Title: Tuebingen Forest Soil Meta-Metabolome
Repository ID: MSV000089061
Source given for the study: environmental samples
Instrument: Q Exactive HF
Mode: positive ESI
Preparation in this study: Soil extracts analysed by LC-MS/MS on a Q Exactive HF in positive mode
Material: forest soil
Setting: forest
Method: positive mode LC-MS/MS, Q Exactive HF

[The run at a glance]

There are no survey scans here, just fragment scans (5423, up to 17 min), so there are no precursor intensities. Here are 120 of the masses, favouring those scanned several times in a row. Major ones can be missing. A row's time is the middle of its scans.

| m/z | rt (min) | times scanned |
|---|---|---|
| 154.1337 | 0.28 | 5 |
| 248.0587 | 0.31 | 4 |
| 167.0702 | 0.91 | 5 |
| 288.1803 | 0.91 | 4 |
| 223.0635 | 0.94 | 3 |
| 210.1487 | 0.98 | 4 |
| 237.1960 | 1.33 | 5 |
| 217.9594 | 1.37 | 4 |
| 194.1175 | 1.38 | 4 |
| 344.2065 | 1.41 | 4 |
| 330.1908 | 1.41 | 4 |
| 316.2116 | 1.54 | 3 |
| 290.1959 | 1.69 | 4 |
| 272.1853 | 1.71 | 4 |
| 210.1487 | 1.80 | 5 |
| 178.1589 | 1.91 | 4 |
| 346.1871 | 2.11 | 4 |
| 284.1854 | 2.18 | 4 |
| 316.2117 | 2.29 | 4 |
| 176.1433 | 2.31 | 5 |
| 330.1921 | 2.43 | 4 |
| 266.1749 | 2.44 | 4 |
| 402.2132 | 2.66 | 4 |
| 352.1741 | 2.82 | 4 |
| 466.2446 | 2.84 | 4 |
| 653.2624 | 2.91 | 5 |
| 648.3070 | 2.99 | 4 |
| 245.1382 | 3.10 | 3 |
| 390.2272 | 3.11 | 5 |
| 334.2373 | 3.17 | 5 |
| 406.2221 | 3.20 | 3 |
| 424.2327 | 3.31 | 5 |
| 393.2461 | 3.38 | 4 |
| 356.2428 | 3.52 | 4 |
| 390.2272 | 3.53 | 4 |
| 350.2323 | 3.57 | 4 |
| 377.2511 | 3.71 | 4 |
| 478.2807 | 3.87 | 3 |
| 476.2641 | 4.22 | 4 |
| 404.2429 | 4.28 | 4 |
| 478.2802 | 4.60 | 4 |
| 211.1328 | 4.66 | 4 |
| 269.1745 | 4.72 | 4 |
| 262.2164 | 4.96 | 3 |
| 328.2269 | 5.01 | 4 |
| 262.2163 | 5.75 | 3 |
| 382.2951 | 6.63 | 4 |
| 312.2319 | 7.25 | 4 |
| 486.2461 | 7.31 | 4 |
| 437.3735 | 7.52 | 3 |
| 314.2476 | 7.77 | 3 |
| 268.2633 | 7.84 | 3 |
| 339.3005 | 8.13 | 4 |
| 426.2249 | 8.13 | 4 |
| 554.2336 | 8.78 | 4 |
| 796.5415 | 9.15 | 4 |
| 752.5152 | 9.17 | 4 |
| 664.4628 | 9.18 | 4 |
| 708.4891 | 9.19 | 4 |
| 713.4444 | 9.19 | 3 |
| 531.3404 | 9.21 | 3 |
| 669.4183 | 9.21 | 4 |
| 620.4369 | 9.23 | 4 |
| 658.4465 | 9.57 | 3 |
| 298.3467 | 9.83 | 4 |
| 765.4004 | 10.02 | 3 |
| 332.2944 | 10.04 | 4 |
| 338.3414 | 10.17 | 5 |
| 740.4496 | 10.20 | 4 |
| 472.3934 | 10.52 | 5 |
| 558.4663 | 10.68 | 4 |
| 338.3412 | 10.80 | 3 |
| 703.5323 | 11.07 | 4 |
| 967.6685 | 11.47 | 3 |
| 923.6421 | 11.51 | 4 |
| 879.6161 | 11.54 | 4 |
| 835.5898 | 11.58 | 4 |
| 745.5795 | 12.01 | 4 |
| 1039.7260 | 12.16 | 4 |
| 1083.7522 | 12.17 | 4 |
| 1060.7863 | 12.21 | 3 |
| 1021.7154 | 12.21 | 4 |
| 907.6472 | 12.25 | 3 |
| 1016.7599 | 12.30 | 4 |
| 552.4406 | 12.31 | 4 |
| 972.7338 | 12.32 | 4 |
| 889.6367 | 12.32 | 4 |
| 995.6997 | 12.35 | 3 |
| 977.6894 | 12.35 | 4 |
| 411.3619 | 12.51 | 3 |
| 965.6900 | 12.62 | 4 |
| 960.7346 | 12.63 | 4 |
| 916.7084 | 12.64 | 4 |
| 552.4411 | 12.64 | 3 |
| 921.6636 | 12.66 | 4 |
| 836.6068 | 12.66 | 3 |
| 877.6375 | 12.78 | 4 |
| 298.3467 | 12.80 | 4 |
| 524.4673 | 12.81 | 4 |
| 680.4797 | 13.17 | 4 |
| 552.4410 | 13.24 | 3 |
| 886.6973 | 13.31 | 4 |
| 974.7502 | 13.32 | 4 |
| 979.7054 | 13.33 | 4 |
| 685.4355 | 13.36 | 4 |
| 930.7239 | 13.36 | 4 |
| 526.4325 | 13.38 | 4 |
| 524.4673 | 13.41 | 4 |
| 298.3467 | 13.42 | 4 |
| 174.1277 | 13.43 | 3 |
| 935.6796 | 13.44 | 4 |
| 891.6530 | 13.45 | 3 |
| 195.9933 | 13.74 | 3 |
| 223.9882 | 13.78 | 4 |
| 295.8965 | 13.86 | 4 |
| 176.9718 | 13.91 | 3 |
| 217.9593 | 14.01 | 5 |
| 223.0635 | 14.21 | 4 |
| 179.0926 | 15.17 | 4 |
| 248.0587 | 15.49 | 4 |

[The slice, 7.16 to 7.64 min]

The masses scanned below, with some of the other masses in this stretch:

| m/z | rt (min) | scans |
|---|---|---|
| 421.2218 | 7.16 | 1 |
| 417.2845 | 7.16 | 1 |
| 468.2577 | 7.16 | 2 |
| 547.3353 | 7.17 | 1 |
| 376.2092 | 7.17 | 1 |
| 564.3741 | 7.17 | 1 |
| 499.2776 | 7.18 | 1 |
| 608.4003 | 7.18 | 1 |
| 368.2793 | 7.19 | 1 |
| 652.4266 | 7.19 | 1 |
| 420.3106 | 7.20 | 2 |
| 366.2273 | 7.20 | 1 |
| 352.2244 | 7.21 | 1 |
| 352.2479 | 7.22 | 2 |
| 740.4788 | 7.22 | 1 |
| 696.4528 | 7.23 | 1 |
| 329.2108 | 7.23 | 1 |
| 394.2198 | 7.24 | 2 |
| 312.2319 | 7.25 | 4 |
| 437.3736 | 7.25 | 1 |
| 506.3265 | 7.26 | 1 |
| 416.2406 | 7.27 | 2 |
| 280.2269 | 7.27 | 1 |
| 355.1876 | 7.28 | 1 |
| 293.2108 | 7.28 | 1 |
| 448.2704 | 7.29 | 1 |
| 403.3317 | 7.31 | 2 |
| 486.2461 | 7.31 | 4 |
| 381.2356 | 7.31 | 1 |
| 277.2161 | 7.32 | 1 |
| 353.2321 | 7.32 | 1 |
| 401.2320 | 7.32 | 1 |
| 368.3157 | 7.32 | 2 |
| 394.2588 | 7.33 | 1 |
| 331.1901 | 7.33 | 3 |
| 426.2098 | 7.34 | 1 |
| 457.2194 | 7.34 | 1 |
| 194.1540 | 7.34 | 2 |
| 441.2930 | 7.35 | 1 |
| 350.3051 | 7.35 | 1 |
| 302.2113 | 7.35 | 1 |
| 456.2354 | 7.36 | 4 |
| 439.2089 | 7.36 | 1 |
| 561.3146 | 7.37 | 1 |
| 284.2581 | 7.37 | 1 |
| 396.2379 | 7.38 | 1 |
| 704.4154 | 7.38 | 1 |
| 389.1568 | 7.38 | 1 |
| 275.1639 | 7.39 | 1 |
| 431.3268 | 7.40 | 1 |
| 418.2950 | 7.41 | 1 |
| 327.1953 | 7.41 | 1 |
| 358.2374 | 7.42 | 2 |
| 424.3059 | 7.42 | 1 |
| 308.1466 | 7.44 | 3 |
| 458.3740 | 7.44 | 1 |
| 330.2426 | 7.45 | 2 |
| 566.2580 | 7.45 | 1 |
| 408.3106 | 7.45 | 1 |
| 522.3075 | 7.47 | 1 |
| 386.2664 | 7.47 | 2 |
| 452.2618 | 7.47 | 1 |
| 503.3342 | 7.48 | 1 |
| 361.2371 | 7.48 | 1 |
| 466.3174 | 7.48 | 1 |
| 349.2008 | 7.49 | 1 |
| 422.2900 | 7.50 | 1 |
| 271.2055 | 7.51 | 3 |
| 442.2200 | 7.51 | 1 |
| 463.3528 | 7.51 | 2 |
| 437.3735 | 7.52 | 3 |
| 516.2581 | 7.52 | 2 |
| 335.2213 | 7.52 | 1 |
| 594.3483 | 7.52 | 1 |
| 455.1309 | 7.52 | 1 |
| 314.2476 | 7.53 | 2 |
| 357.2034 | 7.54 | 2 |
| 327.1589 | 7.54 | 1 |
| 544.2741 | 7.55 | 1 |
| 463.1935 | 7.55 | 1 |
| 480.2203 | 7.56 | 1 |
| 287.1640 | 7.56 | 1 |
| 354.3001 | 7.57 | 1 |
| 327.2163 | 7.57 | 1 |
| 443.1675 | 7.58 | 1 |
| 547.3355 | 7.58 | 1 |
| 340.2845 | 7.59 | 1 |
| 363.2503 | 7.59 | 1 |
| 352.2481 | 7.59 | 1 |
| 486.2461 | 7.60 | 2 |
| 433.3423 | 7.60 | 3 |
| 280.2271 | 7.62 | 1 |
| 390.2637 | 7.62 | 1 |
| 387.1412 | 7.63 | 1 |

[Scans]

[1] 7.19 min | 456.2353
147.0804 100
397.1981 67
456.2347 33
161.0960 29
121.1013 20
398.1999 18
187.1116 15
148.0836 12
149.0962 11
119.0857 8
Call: The ion is C24H35NNaO6+. Another ion of the same compound would help confirm this.
Peak assignments:
m/z 456.2347 C24H35NNaO6+ (precursor)
m/z 397.1981 C22H30NaO5+ (loss of C2H5NO)
m/z 187.1116 C13H15O+
m/z 161.0960 C11H13O+
m/z 149.0962 C10H13O+
m/z 147.0804 C10H11O+
m/z 119.0857 C9H11+

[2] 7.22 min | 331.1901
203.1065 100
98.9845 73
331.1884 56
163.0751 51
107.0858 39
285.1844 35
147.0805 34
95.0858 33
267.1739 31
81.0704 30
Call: Losses from the precursor: CH2O2 to 285.1844, CH2O2 + H2O to 267.1739. Small ions: 107.0858 C8H11+, 95.0858 C7H11+, 81.0704 C6H9+. No confident formula. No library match.

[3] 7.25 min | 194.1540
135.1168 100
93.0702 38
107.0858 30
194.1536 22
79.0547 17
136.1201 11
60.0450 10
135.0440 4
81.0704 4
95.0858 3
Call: The ion is C12H20NO+.
Peak assignments:
m/z 194.1536 C12H20NO+ (precursor)
m/z 107.0858 C8H11+ (loss of C4H9NO)
m/z 93.0702 C7H9+ (loss of C5H11NO)
m/z 79.0547 C6H7+ (loss of C6H13NO)
m/z 60.0450 C2H6NO+ (loss of C10H14)

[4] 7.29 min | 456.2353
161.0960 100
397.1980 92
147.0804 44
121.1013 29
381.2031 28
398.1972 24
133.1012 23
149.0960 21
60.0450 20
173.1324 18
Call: Best ion formula, uncertain: C24H35NNaO6+. Another ion of the same compound would help confirm this.
Peak assignments:
m/z 397.1980 C22H30NaO5+ (loss of C2H5NO)
m/z 381.2031 C22H30NaO4+ (loss of C2H5NO2)
m/z 161.0960 C11H13O+
m/z 149.0960 C10H13O+
m/z 147.0804 C10H11O+
m/z 60.0450 C2H6NO+

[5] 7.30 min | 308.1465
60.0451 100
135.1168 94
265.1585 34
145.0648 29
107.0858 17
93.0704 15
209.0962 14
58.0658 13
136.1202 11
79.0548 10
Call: Small ions: 107.0858 C8H11+, 93.0704 C7H9+, 79.0548 C6H7+. No confident formula. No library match.

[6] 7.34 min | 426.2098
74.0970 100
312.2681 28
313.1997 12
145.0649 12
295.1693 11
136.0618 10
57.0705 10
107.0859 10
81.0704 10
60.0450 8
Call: Tentative formulas, best first: C25H32NO3S+, score 0.52. Top candidate: [M+H]+ of C25H31NO3S. Assuming C25H32NO3S+: fragment formulas: 313.1997 C21H29S+, 295.1693 C20H23O2+, 145.0649 C10H9O+, 107.0859 C8H11+, 81.0704 C6H9+, 74.0970 C4H12N+, 60.0450 C2H6NO+, 57.0705 C4H9+. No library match.

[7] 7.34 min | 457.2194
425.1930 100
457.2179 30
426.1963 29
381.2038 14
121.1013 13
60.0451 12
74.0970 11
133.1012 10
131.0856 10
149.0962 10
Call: C24H34NaO7+; most likely C24H34O7 as [M+Na]+. No structure assigned.
Peak assignments:
m/z 457.2179 C24H34NaO7+ (precursor)
m/z 425.1930 C23H30NaO6+ (loss of CH4O)
m/z 381.2038 C22H30NaO4+ (loss of C2H4O3)
m/z 149.0962 C10H13O+

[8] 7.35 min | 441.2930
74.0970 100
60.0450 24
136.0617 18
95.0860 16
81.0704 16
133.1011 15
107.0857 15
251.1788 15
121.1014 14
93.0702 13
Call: Small ions: 107.0857 C8H11+, 95.0860 C7H11+, 93.0702 C7H9+, 81.0704 C6H9+. No confident formula. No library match.

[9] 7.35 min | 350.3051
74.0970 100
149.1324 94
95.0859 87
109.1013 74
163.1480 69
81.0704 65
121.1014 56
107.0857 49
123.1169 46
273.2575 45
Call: The ion is C22H40NO2+.
Peak assignments:
m/z 273.2575 C20H33+ (loss of C2H7NO2)
m/z 163.1480 C12H19+ (loss of C10H21NO2)
m/z 149.1324 C11H17+
m/z 109.1013 C8H13+
m/z 107.0857 C8H11+
m/z 95.0859 C7H11+
m/z 81.0704 C6H9+

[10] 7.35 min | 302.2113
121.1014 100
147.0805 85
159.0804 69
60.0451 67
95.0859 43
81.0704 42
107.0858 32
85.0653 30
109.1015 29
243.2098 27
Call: The ion is C19H28NO2+.
Peak assignments:
m/z 159.0804 C11H11O+ (loss of C8H17NO)
m/z 147.0805 C10H11O+ (loss of C9H17NO)
m/z 109.1015 C8H13+ (loss of C11H15NO2)
m/z 107.0858 C8H11+ (loss of C11H17NO2)
m/z 95.0859 C7H11+
m/z 85.0653 C5H9O+
m/z 81.0704 C6H9+

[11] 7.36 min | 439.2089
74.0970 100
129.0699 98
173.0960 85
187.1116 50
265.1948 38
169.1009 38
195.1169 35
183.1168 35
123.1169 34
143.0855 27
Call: Best ion formula, uncertain: C24H32NaO6+. Another ion of the same compound would help confirm this.
Peak assignments:
m/z 265.1948 C20H25+ (loss of C4H7NaO6)
m/z 195.1169 C15H15+
m/z 187.1116 C13H15O+
m/z 183.1168 C14H15+
m/z 173.0960 C12H13O+
m/z 169.1009 C13H13+
m/z 143.0855 C11H11+
m/z 129.0699 C10H9+

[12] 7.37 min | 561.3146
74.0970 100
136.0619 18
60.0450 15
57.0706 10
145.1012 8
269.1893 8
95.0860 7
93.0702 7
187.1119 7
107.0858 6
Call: Small ions: 107.0858 C8H11+, 95.0860 C7H11+, 93.0702 C7H9+, 74.0970 C4H12N+. No confident formula. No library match.

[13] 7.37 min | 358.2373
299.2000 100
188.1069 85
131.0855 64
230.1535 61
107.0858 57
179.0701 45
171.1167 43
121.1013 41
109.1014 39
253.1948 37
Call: C22H32NO3+; most likely C22H31NO3 as [M+H]+. No structure assigned.
Peak assignments:
m/z 299.2000 C20H27O2+ (loss of C2H5NO)
m/z 253.1948 C19H25+ (loss of C3H7NO3)
m/z 230.1535 C15H20NO+ (loss of C7H12O2)
m/z 188.1069 C12H14NO+ (loss of C10H18O2)
m/z 179.0701 C10H11O3+ (loss of C12H21N)
m/z 109.1014 C8H13+
m/z 107.0858 C8H11+
Structure candidates for C22H31NO3 [M+H]+, most likely first:
CC(=O)Nc1cc2c(cc1C(C)C)CCC1C(C)(C(=O)O)CCCC21C, p=0.10
CC(=NO)c1cc2c(cc1C(C)C)CCC1C(C)(C(=O)O)CCCC21C, p=0.07
other, p=0.83

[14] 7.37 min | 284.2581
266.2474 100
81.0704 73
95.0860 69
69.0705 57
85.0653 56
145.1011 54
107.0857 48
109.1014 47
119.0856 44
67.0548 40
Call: The ion is C17H34NO2+.
Peak assignments:
m/z 266.2474 C17H32NO+ (loss of H2O)
m/z 119.0856 C9H11+
m/z 109.1014 C8H13+ (loss of C9H21NO2)
m/z 107.0857 C8H11+
m/z 95.0860 C7H11+ (loss of C10H23NO2)
m/z 85.0653 C5H9O+ (loss of C12H25NO)
m/z 81.0704 C6H9+
m/z 69.0705 C5H9+
m/z 67.0548 C5H7+

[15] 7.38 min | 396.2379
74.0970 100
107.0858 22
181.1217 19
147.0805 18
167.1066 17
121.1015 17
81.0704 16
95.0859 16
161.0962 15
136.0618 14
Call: The ion is C21H34NO6+.
Peak assignments:
m/z 181.1217 C11H17O2+
m/z 167.1066 C10H15O2+
m/z 161.0962 C11H13O+
m/z 147.0805 C10H11O+
m/z 107.0858 C8H11+
m/z 95.0859 C7H11+
m/z 81.0704 C6H9+

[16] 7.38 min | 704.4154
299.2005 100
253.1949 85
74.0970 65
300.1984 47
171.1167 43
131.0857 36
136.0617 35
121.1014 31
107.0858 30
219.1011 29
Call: Small ions: 107.0858 C8H11+. No confident formula. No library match.

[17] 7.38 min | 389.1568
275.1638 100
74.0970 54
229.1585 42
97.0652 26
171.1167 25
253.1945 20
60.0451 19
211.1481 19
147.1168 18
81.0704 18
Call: Best ion formula, uncertain: C19H26NaO7+. Another ion of the same compound would help confirm this.
Peak assignments:
m/z 275.1638 C17H23O3+ (loss of C2H3NaO4)
m/z 229.1585 C16H21O+ (loss of C3H5NaO6)
m/z 211.1481 C16H19+ (loss of C3H7NaO7)
m/z 97.0652 C6H9O+
m/z 81.0704 C6H9+

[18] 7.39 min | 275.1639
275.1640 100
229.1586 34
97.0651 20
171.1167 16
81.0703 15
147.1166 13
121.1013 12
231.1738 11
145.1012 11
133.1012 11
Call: The ion is C17H23O3+.
Peak assignments:
m/z 275.1640 C17H23O3+ (precursor)
m/z 231.1738 C16H23O+ (loss of CO2)
m/z 229.1586 C16H21O+ (loss of CH2O2)
m/z 97.0651 C6H9O+ (loss of C11H14O2)
m/z 81.0703 C6H9+ (loss of C11H14O3)

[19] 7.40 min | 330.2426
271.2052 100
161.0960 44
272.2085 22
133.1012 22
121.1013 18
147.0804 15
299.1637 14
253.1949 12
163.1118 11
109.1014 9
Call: Best ion formula, uncertain: C21H32NO2+.
Peak assignments:
m/z 271.2052 C19H27O+ (loss of C2H5NO)
m/z 253.1949 C19H25+ (loss of C2H7NO2)
m/z 163.1118 C11H15O+ (loss of C10H17NO)
m/z 161.0960 C11H13O+ (loss of C10H19NO)
m/z 147.0804 C10H11O+ (loss of C11H21NO)
m/z 109.1014 C8H13+

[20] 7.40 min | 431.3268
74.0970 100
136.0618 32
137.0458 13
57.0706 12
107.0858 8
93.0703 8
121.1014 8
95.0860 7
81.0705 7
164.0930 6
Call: Best ion formula, uncertain: C26H43N2O3+. Another ion of the same compound would help confirm this.
Peak assignments:
m/z 107.0858 C8H11+
m/z 95.0860 C7H11+
m/z 93.0703 C7H9+
m/z 81.0705 C6H9+
m/z 74.0970 C4H12N+
m/z 57.0706 C4H9+

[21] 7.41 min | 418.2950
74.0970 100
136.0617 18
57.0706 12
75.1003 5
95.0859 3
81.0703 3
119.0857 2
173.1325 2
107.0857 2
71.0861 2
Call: The ion is C25H40NO4+.
Peak assignments:
m/z 57.0706 C4H9+

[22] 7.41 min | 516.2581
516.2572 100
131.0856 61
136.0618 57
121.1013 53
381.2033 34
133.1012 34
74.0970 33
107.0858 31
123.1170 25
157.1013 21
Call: Small ions: 107.0858 C8H11+, 74.0970 C4H12N+. No confident formula. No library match.

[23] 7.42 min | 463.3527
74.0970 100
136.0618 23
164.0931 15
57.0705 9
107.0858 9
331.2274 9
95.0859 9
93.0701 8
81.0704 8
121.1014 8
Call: Tentative formulas, best first: C27H47N2O4+, score 0.51. Top candidate: [M+H]+ of C27H46N2O4. Assuming C27H47N2O4+: assigned ions: 331.2274 C21H31O3+, 107.0858 C8H11+, 95.0859 C7H11+, 93.0701 C7H9+, 81.0704 C6H9+, 74.0970 C4H12N+, 57.0705 C4H9+. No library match.

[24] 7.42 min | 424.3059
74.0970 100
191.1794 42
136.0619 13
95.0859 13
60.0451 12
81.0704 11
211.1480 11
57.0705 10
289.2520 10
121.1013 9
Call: The ion is C24H42NO5+.
Peak assignments:
m/z 289.2520 C20H33O+ (loss of C4H9NO4)
m/z 211.1480 C16H19+
m/z 191.1794 C14H23+
m/z 95.0859 C7H11+
m/z 81.0704 C6H9+
m/z 57.0705 C4H9+

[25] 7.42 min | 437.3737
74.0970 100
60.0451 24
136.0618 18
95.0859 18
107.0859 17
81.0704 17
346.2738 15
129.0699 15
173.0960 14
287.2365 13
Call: Best ion formula, uncertain: C26H49N2O3+. Another ion of the same compound would help confirm this.
Peak assignments:
m/z 173.0960 C12H13O+
m/z 129.0699 C10H9+
m/z 107.0859 C8H11+
m/z 95.0859 C7H11+
m/z 81.0704 C6H9+
m/z 74.0970 C4H12N+
m/z 60.0451 C2H6NO+

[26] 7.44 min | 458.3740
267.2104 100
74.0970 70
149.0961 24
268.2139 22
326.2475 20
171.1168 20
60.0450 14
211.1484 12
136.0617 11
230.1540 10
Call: Small ions: 149.0961 C10H13O+. No confident formula. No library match.

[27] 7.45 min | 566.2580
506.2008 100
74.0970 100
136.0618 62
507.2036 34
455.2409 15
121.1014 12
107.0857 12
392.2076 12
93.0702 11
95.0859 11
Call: Small ions: 107.0857 C8H11+, 95.0859 C7H11+, 93.0702 C7H9+. No confident formula. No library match.

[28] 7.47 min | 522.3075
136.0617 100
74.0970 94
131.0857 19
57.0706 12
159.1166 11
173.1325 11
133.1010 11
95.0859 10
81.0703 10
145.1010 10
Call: Small ions: 95.0859 C7H11+, 81.0703 C6H9+, 74.0970 C4H12N+. No confident formula. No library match.

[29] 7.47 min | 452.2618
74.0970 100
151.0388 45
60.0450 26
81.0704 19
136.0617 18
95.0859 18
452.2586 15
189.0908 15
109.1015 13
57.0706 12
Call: Best ion formula, uncertain: C22H39NNaO7+. Another ion of the same compound would help confirm this.
Peak assignments:
m/z 452.2586 C22H39NNaO7+ (precursor)
m/z 189.0908 C12H13O2+
m/z 151.0388 C8H7O3+
m/z 109.1015 C8H13+
m/z 95.0859 C7H11+
m/z 81.0704 C6H9+
m/z 74.0970 C4H12N+
m/z 60.0450 C2H6NO+
m/z 57.0706 C4H9+

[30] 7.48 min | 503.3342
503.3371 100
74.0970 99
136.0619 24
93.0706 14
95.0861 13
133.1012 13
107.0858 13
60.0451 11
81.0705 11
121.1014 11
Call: The ion is C30H47O6+.

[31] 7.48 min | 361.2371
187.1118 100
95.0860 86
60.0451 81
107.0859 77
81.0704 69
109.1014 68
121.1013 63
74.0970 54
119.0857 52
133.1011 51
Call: C22H33O4+; most likely C22H32O4 as [M+H]+. No structure assigned.
Peak assignments:
m/z 187.1118 C13H15O+ (loss of C9H18O3)
m/z 119.0857 C9H11+
m/z 109.1014 C8H13+
m/z 107.0859 C8H11+
m/z 95.0860 C7H11+
m/z 81.0704 C6H9+

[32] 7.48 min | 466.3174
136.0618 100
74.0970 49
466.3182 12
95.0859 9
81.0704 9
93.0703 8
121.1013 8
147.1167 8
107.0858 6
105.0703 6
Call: Small ions: 107.0858 C8H11+, 105.0703 C8H9+, 95.0859 C7H11+, 93.0703 C7H9+, 81.0704 C6H9+, 74.0970 C4H12N+. No confident formula. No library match.

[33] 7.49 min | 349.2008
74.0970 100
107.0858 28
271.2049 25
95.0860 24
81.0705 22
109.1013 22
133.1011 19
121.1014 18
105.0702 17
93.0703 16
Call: C20H29O5+; most likely C20H28O5 as [M+H]+. No structure assigned.
Peak assignments:
m/z 109.1013 C8H13+
m/z 107.0858 C8H11+
m/z 105.0702 C8H9+
m/z 95.0860 C7H11+
m/z 93.0703 C7H9+
m/z 81.0705 C6H9+

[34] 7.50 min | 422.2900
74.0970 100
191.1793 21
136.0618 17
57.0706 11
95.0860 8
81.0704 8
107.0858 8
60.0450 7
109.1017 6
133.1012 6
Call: The ion is C24H40NO5+.
Peak assignments:
m/z 191.1793 C14H23+
m/z 109.1017 C8H13+
m/z 107.0858 C8H11+
m/z 95.0860 C7H11+
m/z 81.0704 C6H9+
m/z 57.0706 C4H9+

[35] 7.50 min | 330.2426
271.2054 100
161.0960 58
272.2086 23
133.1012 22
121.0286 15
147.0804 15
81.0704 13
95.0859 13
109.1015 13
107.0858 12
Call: Best ion formula, uncertain: C21H32NO2+.
Peak assignments:
m/z 271.2054 C19H27O+ (loss of C2H5NO)
m/z 161.0960 C11H13O+ (loss of C10H19NO)
m/z 147.0804 C10H11O+ (loss of C11H21NO)
m/z 121.0286 C7H5O2+
m/z 109.1015 C8H13+
m/z 107.0858 C8H11+
m/z 95.0859 C7H11+
m/z 81.0704 C6H9+

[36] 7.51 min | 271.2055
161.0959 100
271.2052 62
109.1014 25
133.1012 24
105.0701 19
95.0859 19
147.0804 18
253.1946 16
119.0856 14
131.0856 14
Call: The ion is C19H27O+.
Peak assignments:
m/z 271.2052 C19H27O+ (precursor)
m/z 253.1946 C19H25+ (loss of H2O)
m/z 161.0959 C11H13O+ (loss of C8H14)
m/z 147.0804 C10H11O+ (loss of C9H16)
m/z 119.0856 C9H11+ (loss of C10H16O)
m/z 109.1014 C8H13+ (loss of C11H14O)
m/z 105.0701 C8H9+ (loss of C11H18O)
m/z 95.0859 C7H11+ (loss of C12H16O)

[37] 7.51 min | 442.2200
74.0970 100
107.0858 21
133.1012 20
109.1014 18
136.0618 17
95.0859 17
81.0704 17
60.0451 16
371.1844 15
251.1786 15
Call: Best ion formula, uncertain: C23H33NNaO6+. Another ion of the same compound would help confirm this.
Peak assignments:
m/z 371.1844 C20H28NaO5+ (loss of C3H5NO)
m/z 109.1014 C8H13+
m/z 107.0858 C8H11+
m/z 95.0859 C7H11+
m/z 81.0704 C6H9+
m/z 74.0970 C4H12N+
m/z 60.0451 C2H6NO+

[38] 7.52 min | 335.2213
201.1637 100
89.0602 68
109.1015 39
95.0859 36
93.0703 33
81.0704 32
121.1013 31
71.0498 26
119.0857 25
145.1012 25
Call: C20H31O4+; most likely C20H30O4 as [M+H]+. No structure assigned.
Peak assignments:
m/z 201.1637 C15H21+ (loss of C5H10O4)
m/z 119.0857 C9H11+
m/z 109.1015 C8H13+
m/z 95.0859 C7H11+
m/z 93.0703 C7H9+
m/z 81.0704 C6H9+
m/z 71.0498 C4H7O+
Structure candidates for C20H30O4 [M+H]+, most likely first:
CC(C)C1(O)C=C2C(=O)CC3C(C)(C(=O)O)CCCC3(C)C2CC1, p=0.08
CC1(C(=O)O)CCCC2(C)C3CC4OC(C)(C)C4(O)C=C3CCC12, p=0.04
other, p=0.88

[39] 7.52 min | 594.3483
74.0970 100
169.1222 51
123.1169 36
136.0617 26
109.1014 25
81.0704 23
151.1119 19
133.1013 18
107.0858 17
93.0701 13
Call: Tentative formulas, best first: C28H52NO12+, score 0.66. Assuming C28H52NO12+: fragments: 169.1222 C10H17O2+, 151.1119 C10H15O+, 109.1014 C8H13+, 107.0858 C8H11+, 93.0701 C7H9+, 81.0704 C6H9+. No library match.

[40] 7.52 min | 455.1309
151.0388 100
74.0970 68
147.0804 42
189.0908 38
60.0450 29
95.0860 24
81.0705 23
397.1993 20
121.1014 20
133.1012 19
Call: C22H24NaO9+; most likely C22H24O9 as [M+Na]+. No structure assigned. This scan alone may not settle the call.
Peak assignments:
m/z 189.0908 C12H13O2+
m/z 151.0388 C8H7O3+
m/z 147.0804 C10H11O+
m/z 95.0860 C7H11+
m/z 81.0705 C6H9+

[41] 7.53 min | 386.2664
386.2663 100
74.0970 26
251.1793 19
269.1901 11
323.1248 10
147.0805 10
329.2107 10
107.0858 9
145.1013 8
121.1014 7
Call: The ion is C22H37NNaO3+. Another ion of the same compound would help confirm this.
Peak assignments:
m/z 386.2663 C22H37NNaO3+ (precursor)
m/z 269.1901 C19H25O+
m/z 251.1793 C19H23+
m/z 147.0805 C10H11O+
m/z 107.0858 C8H11+
m/z 74.0970 C4H12N+

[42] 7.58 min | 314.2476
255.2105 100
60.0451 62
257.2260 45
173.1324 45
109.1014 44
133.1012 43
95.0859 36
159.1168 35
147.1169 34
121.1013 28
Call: The ion is C21H32NO+.
Peak assignments:
m/z 257.2260 C19H29+ (loss of C2H3NO)
m/z 255.2105 C19H27+ (loss of C2H5NO)
m/z 109.1014 C8H13+
m/z 95.0859 C7H11+
m/z 60.0451 C2H6NO+

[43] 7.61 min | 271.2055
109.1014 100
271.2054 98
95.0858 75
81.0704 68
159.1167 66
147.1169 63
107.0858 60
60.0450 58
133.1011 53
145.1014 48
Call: The ion is C19H27O+.
Peak assignments:
m/z 271.2054 C19H27O+ (precursor)
m/z 109.1014 C8H13+ (loss of C11H14O)
m/z 107.0858 C8H11+ (loss of C11H16O)
m/z 95.0858 C7H11+ (loss of C12H16O)
m/z 81.0704 C6H9+ (loss of C13H18O)

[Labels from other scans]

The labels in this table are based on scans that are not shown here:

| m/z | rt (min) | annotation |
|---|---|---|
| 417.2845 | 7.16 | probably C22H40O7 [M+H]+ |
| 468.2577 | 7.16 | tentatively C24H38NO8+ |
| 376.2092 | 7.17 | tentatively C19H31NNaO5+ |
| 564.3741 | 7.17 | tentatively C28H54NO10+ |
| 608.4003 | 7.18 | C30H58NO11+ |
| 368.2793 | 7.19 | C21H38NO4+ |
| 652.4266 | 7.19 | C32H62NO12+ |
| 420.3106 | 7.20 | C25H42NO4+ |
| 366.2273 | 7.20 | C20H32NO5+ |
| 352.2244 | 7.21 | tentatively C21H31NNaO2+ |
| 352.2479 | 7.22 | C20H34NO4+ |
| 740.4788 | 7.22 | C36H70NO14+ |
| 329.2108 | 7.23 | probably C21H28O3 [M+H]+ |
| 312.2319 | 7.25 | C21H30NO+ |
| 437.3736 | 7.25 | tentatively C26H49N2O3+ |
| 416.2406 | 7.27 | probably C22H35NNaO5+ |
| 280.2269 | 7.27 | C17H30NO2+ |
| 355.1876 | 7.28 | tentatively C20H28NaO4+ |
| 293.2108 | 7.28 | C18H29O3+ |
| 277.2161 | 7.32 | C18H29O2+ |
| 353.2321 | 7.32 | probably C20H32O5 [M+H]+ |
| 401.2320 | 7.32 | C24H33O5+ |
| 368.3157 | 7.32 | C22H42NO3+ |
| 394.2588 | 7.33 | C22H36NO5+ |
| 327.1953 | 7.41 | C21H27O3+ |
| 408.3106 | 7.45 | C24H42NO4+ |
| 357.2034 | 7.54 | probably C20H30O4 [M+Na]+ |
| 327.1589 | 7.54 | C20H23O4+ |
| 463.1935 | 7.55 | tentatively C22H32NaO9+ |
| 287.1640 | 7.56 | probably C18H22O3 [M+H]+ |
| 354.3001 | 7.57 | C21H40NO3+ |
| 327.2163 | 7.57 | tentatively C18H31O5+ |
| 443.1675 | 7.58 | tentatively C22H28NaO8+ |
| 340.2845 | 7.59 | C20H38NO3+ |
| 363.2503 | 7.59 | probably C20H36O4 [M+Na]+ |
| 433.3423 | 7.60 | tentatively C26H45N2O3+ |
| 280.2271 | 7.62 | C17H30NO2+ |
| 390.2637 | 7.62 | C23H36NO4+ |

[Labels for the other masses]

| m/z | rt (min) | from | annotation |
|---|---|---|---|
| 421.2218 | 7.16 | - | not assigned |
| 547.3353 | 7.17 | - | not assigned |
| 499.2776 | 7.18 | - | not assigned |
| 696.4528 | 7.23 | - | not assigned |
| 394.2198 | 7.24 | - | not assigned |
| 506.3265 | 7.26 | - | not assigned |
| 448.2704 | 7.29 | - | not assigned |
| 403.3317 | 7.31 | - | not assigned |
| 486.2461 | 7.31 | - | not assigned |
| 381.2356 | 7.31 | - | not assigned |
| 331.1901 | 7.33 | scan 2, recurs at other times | not assigned (perhaps background, or a peak's tail) |
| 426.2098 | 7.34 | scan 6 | not assigned |
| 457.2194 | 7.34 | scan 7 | probably C24H34O7 [M+Na]+ |
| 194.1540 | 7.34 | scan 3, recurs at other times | C12H20NO+ (perhaps background, or a peak's tail) |
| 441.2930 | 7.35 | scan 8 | not assigned |
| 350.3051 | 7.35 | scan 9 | C22H40NO2+ |
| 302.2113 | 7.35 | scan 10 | C19H28NO2+ |
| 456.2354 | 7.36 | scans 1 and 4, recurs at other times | probably C24H35NNaO6+ (perhaps background, or a peak's tail) |
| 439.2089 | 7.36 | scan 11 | tentatively C24H32NaO6+ |
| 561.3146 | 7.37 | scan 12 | not assigned |
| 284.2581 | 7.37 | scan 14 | C17H34NO2+ |
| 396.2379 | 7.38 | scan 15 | C21H34NO6+ |
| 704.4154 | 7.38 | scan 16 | not assigned |
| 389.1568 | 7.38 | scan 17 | tentatively C19H26NaO7+ |
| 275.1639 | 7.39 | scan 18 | C17H23O3+ |
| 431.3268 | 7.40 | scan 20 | tentatively C26H43N2O3+ |
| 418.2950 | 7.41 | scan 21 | C25H40NO4+ |
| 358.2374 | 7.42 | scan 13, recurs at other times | probably C22H31NO3 [M+H]+ (perhaps background, or a peak's tail) |
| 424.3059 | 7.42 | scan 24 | C24H42NO5+ |
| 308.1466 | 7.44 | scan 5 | not assigned |
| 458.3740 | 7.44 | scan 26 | not assigned |
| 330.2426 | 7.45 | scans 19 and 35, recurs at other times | tentatively C21H32NO2+ (perhaps background, or a peak's tail) |
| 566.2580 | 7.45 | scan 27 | not assigned |
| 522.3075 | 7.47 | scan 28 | not assigned |
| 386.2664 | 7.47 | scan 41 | probably C22H37NNaO3+ |
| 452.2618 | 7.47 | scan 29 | tentatively C22H39NNaO7+ |
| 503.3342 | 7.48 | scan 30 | probably C30H47O6+ |
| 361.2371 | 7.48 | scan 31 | probably C22H32O4 [M+H]+ |
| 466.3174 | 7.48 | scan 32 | not assigned |
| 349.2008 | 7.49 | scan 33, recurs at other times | probably C20H28O5 [M+H]+ (perhaps background, or a peak's tail) |
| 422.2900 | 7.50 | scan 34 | C24H40NO5+ |
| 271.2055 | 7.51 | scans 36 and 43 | C19H27O+ |
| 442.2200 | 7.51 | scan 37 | tentatively C23H33NNaO6+ |
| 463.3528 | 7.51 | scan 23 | not assigned |
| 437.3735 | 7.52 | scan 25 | tentatively C26H49N2O3+ |
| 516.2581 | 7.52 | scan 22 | not assigned |
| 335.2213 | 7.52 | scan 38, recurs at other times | probably C20H30O4 [M+H]+ (perhaps background, or a peak's tail) |
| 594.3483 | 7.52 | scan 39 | not assigned |
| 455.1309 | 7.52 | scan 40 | probably C22H24O9 [M+Na]+ |
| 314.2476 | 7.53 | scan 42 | C21H32NO+ |
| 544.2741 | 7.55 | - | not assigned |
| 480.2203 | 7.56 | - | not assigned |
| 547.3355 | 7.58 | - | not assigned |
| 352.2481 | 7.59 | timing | probably [M+NH4]+ of the molecule that gives 357.2034 (C20H30O4) |
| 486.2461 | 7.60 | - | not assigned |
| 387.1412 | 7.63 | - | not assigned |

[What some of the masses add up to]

- At 7.54 min, 2 masses probably come from one molecule, C20H30O4: 357.2034 [M+Na]+ and 352.2481 [M+NH4]+.